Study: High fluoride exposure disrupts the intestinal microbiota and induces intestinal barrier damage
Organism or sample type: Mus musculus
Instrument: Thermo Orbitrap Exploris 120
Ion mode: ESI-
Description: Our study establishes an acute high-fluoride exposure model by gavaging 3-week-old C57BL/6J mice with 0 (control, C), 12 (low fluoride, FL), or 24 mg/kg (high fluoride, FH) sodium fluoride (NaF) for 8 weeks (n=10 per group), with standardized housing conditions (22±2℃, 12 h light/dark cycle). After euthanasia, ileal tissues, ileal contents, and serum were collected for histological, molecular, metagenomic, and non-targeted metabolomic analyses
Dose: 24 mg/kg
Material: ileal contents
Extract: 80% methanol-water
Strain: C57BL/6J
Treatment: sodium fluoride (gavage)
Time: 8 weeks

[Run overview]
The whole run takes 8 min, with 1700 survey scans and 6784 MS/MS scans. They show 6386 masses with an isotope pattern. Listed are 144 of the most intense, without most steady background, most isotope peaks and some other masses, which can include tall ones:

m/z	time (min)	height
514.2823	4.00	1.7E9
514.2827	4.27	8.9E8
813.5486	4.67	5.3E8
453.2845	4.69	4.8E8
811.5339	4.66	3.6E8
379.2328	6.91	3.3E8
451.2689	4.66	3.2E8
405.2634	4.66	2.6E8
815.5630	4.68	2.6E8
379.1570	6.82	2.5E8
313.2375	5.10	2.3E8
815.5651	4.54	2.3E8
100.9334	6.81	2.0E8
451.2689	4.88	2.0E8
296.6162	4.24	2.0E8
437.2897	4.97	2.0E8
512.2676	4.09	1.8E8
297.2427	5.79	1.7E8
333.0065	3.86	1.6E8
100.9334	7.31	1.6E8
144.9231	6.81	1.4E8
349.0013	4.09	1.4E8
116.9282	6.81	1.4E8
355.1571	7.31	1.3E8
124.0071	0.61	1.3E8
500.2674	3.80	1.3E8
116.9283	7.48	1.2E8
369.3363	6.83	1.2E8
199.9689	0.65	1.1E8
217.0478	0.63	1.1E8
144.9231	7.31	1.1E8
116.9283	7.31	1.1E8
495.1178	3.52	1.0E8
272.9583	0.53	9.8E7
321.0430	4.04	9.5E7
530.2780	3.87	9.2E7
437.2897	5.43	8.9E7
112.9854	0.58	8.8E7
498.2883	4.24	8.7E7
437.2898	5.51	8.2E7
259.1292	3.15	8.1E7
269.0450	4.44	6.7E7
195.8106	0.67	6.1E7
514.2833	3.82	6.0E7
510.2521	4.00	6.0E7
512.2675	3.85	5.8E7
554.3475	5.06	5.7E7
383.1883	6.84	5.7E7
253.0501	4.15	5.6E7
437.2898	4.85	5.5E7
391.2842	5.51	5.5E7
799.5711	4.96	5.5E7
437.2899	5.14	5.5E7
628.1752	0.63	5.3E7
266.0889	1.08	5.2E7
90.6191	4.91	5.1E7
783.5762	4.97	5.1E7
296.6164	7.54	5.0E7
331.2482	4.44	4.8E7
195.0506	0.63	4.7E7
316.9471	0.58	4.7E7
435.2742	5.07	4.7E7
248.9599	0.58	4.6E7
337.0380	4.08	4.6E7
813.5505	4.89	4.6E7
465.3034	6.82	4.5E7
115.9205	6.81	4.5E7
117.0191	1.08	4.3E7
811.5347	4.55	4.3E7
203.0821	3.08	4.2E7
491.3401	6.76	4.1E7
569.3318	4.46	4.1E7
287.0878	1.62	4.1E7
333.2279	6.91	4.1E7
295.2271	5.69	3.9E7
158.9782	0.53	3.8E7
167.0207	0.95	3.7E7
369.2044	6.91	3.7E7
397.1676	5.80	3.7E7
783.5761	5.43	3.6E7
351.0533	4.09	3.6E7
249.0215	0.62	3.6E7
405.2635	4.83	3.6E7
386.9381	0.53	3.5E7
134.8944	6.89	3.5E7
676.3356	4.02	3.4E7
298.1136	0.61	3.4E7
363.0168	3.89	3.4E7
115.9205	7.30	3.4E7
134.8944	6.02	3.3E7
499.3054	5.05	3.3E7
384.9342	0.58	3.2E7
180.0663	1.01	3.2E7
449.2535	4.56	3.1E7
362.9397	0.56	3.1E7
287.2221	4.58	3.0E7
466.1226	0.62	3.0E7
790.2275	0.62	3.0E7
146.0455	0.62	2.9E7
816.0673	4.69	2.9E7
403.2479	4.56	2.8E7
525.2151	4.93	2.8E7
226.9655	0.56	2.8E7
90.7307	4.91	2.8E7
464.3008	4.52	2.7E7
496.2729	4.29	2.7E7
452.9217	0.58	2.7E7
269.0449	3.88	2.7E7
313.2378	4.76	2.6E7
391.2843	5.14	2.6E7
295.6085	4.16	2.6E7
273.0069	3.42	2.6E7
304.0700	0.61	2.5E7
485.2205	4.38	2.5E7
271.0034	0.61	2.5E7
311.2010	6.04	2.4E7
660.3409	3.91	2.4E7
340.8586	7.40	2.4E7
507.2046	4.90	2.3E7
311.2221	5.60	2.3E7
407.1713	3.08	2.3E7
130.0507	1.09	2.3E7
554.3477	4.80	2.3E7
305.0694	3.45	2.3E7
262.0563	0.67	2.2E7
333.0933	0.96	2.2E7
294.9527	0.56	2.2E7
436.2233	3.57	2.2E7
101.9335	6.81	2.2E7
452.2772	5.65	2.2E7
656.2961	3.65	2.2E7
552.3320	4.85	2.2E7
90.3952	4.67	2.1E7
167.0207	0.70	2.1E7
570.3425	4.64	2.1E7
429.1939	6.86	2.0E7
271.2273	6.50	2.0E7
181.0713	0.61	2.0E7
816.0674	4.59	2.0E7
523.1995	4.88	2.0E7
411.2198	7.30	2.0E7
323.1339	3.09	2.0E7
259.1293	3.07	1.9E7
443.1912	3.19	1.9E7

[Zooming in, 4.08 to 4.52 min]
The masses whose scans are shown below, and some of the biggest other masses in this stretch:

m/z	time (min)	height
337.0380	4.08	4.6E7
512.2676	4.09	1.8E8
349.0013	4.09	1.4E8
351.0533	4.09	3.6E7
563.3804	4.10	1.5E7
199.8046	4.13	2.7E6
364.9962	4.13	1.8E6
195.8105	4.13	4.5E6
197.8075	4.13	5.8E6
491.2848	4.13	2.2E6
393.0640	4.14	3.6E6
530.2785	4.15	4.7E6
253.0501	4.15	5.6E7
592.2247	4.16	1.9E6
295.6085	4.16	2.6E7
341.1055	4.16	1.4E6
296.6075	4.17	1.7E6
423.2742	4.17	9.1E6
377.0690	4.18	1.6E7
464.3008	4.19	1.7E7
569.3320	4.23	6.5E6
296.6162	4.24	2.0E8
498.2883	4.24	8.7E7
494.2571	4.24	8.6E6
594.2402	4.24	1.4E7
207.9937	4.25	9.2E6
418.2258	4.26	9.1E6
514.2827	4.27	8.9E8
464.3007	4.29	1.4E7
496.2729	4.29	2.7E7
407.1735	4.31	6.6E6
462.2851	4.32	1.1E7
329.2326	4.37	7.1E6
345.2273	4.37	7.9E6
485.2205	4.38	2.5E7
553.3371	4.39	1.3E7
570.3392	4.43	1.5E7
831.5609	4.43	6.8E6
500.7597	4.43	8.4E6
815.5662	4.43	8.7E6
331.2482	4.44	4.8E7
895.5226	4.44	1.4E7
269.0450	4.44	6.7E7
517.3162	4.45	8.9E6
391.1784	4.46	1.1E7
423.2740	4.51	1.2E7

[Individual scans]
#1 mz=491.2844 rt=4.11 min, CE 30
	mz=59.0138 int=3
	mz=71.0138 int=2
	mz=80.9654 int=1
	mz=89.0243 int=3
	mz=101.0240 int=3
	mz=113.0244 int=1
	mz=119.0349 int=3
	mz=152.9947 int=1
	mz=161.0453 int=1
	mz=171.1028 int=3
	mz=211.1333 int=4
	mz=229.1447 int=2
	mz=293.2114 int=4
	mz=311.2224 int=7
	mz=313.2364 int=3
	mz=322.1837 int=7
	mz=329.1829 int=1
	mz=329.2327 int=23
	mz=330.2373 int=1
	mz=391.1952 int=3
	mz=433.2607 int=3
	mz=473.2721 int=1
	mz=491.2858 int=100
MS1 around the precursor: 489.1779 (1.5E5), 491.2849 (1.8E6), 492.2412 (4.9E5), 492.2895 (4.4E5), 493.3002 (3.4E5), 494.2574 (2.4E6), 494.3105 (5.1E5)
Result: Ion C24H43O10-, likely [M-H]- of C24H44O10; structure open. Class: Fatty Acyls.
Peaks:
59.0138: C2H3O2-
71.0138: C3H3O2-
89.0243: C3H5O3-
101.0240: C4H5O3-
113.0244: C5H5O3-
119.0349: C4H7O4-
161.0453: C6H9O5-
171.1028: C9H15O3-
211.1333: C12H19O3-
229.1447: C12H21O4-
293.2114: C18H29O3- loss of C6H14O7
311.2224: C18H31O4- loss of C6H12O6
329.2327: C18H33O5- loss of C6H10O5
491.2858: C24H43O10- precursor

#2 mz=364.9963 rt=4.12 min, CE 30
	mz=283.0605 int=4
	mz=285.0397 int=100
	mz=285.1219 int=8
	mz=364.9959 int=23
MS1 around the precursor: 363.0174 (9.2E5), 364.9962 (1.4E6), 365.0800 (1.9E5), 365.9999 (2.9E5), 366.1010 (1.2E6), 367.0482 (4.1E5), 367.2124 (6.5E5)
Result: Ion C15H9O9S-, likely [M-H]- of C15H10O9S; structure open.
Chance of each structure for C15H10O9S [M-H]-:
Luteolin 7-sulfate, O=c1cc(-c2ccc(O)c(O)c2)oc2cc(OS(=O)(=O)O)cc(O)c12: 0.13
something else: 0.87
Peaks:
285.0397: C15H9O6- loss of SO3
364.9959: C15H9O9S- precursor

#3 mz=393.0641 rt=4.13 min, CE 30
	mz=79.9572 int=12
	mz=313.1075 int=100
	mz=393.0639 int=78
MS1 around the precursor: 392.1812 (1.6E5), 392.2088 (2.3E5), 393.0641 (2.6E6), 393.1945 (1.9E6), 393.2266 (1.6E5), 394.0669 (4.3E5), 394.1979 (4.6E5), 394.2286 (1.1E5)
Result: Ion C18H17O8S-, likely [M-H]- of C18H18O8S; structure open.
Peaks:
313.1075: C18H17O5- loss of SO3
393.0639: C18H17O8S- precursor

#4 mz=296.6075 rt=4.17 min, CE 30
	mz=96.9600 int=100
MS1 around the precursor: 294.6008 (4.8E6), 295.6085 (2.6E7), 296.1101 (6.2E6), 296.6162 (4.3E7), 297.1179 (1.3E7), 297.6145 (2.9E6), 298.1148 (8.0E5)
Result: Reads as inorganic or metal-containing ion. The spectrum may be mixed.

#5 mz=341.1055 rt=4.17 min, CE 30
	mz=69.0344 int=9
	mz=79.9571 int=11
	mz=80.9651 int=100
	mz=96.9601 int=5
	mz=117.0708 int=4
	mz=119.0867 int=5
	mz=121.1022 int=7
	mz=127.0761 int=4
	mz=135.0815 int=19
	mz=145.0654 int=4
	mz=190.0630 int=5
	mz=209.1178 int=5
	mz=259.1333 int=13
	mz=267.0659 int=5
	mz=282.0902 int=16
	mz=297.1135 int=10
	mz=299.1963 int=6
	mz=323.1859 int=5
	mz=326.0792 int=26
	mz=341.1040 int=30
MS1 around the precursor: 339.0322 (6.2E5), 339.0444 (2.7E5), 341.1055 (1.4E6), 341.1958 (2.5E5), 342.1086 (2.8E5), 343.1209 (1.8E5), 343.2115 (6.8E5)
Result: The ion is C16H21O6S-.
Peaks:
69.0344: C4H5O-
80.9651: HO3S-
96.9601: HO4S-
117.0708: C9H9-
119.0867: C9H11-
121.1022: C9H13-
127.0761: C7H11O2-
135.0815: C9H11O-
145.0654: C10H9O- loss of C6H12O5S
209.1178: C12H17O3- loss of C4H4O3S
259.1333: C16H19O3- loss of H2O3S
341.1040: C16H21O6S- precursor

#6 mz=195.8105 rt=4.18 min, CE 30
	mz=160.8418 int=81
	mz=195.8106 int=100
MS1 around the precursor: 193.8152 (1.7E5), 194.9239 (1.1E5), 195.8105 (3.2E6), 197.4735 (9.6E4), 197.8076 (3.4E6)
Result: Reads as inorganic or metal-containing ion.

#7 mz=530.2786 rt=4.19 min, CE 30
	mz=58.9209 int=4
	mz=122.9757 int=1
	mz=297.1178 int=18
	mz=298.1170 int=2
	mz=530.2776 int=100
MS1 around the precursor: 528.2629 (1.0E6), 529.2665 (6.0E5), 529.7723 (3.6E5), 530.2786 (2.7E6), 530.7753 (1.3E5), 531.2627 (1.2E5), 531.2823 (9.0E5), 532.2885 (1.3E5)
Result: Best ion formula, uncertain: C26H44NO8S-. This scan alone may not settle the call.

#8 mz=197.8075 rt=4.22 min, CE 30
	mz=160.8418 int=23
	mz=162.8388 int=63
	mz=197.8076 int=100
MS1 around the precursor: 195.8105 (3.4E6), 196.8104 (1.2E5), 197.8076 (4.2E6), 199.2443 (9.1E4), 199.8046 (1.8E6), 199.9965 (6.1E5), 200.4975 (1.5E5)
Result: Reads as inorganic or metal-containing ion. This scan alone may not settle the call.

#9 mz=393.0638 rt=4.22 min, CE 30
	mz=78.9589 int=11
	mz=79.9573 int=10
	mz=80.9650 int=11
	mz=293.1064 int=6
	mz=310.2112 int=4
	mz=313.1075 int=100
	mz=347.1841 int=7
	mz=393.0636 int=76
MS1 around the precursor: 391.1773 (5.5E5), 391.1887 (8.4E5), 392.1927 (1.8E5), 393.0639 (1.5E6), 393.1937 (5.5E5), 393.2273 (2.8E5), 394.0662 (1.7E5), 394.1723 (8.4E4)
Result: Best ion formula, uncertain: C18H17O8S-. Possibly formed in the source.
Peaks:
80.9650: HO3S-
313.1075: C18H17O5- loss of SO3
393.0636: C18H17O8S- precursor

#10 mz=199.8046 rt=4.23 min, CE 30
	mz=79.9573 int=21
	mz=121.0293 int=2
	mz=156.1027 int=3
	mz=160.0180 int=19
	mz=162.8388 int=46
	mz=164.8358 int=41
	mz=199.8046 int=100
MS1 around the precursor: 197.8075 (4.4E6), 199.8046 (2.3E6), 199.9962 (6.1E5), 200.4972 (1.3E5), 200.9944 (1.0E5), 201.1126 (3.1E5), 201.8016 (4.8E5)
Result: Reads as inorganic or metal-containing ion.

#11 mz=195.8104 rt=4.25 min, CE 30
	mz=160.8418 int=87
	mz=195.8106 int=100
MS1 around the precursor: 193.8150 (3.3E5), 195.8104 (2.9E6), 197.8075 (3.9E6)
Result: Reads as inorganic or metal-containing ion.

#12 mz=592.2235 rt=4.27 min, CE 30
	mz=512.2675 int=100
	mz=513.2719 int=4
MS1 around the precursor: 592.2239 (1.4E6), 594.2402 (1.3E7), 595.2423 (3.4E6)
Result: Ion C26H42NO10S2-, likely [M-H]- of C26H43NO10S2; structure open. Class: Steroids and steroid derivatives.
Chance of each structure for C26H43NO10S2 [M-H]-:
Taurocholenate sulfate, CC(C=CC(=O)NCCS(=O)(=O)O)C1CCC2C3C(O)CC4CC(OS(=O)(=O)O)CCC4(C)C3CC(O)C12C: 0.19
something else: 0.81
Peaks:
512.2675: C26H42NO7S- loss of SO3

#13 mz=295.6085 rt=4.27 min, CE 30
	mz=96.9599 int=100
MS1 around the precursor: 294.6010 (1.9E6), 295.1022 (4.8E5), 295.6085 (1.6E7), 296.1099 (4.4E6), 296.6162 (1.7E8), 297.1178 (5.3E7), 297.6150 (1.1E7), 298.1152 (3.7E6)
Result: Reads as inorganic or metal-containing ion.

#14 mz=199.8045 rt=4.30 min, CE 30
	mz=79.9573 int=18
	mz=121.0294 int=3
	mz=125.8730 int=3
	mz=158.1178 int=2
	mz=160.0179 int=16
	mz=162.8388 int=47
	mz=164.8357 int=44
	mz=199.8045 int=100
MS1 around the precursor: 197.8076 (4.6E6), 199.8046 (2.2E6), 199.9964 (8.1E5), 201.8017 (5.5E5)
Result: Reads as inorganic or metal-containing ion.

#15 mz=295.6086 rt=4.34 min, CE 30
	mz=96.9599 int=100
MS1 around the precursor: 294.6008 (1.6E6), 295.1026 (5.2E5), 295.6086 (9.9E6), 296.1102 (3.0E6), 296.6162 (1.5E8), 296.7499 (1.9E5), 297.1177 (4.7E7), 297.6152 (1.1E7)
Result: Reads as inorganic or metal-containing ion.

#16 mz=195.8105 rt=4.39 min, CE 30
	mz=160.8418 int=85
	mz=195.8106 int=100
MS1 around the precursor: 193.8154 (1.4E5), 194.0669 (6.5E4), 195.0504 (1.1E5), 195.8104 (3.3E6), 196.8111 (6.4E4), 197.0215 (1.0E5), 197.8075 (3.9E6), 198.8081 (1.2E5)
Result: Reads as inorganic or metal-containing ion.

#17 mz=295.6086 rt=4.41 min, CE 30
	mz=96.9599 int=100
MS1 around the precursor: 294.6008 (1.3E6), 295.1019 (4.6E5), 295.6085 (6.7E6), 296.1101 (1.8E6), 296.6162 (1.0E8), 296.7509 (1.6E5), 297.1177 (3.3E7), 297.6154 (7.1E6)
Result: Reads as inorganic or metal-containing ion.

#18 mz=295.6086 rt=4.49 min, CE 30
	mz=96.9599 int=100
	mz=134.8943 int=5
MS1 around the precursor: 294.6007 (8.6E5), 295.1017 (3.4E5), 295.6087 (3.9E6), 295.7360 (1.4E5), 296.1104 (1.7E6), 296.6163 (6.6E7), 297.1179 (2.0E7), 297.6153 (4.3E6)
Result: Reads as inorganic or metal-containing ion.

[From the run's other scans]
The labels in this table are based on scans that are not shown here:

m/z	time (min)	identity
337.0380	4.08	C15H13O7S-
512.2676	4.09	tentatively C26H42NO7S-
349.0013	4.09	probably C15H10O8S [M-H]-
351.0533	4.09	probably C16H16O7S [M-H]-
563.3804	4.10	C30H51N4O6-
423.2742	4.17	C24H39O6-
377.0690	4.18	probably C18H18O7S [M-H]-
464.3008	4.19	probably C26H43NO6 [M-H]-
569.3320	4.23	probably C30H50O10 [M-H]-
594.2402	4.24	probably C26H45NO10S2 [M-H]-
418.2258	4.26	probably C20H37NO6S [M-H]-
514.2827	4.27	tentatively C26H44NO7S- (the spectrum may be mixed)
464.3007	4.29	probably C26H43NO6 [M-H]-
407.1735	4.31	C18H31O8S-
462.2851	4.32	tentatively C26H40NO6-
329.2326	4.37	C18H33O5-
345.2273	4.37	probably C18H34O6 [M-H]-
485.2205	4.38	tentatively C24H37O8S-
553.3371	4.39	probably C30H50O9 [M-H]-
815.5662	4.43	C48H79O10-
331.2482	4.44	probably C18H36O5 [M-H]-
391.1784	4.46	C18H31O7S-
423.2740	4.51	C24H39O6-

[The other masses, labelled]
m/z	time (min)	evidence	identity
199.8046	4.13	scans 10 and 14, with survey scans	probably an isotope peak of 197.8075
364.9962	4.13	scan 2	probably C15H10O9S [M-H]-
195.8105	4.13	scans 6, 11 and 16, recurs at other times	probably an inorganic or metal-containing ion (perhaps background, or a peak's tail)
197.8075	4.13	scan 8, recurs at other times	probably an inorganic or metal-containing ion (perhaps background, or a peak's tail)
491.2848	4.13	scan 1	probably C24H44O10 [M-H]-
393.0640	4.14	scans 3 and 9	probably C18H18O8S [M-H]-
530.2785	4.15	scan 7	tentatively C26H44NO8S-
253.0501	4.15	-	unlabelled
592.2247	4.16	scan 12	probably C26H43NO10S2 [M-H]-
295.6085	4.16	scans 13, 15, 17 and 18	probably an inorganic or metal-containing ion
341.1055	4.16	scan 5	C16H21O6S-
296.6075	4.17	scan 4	probably an inorganic or metal-containing ion
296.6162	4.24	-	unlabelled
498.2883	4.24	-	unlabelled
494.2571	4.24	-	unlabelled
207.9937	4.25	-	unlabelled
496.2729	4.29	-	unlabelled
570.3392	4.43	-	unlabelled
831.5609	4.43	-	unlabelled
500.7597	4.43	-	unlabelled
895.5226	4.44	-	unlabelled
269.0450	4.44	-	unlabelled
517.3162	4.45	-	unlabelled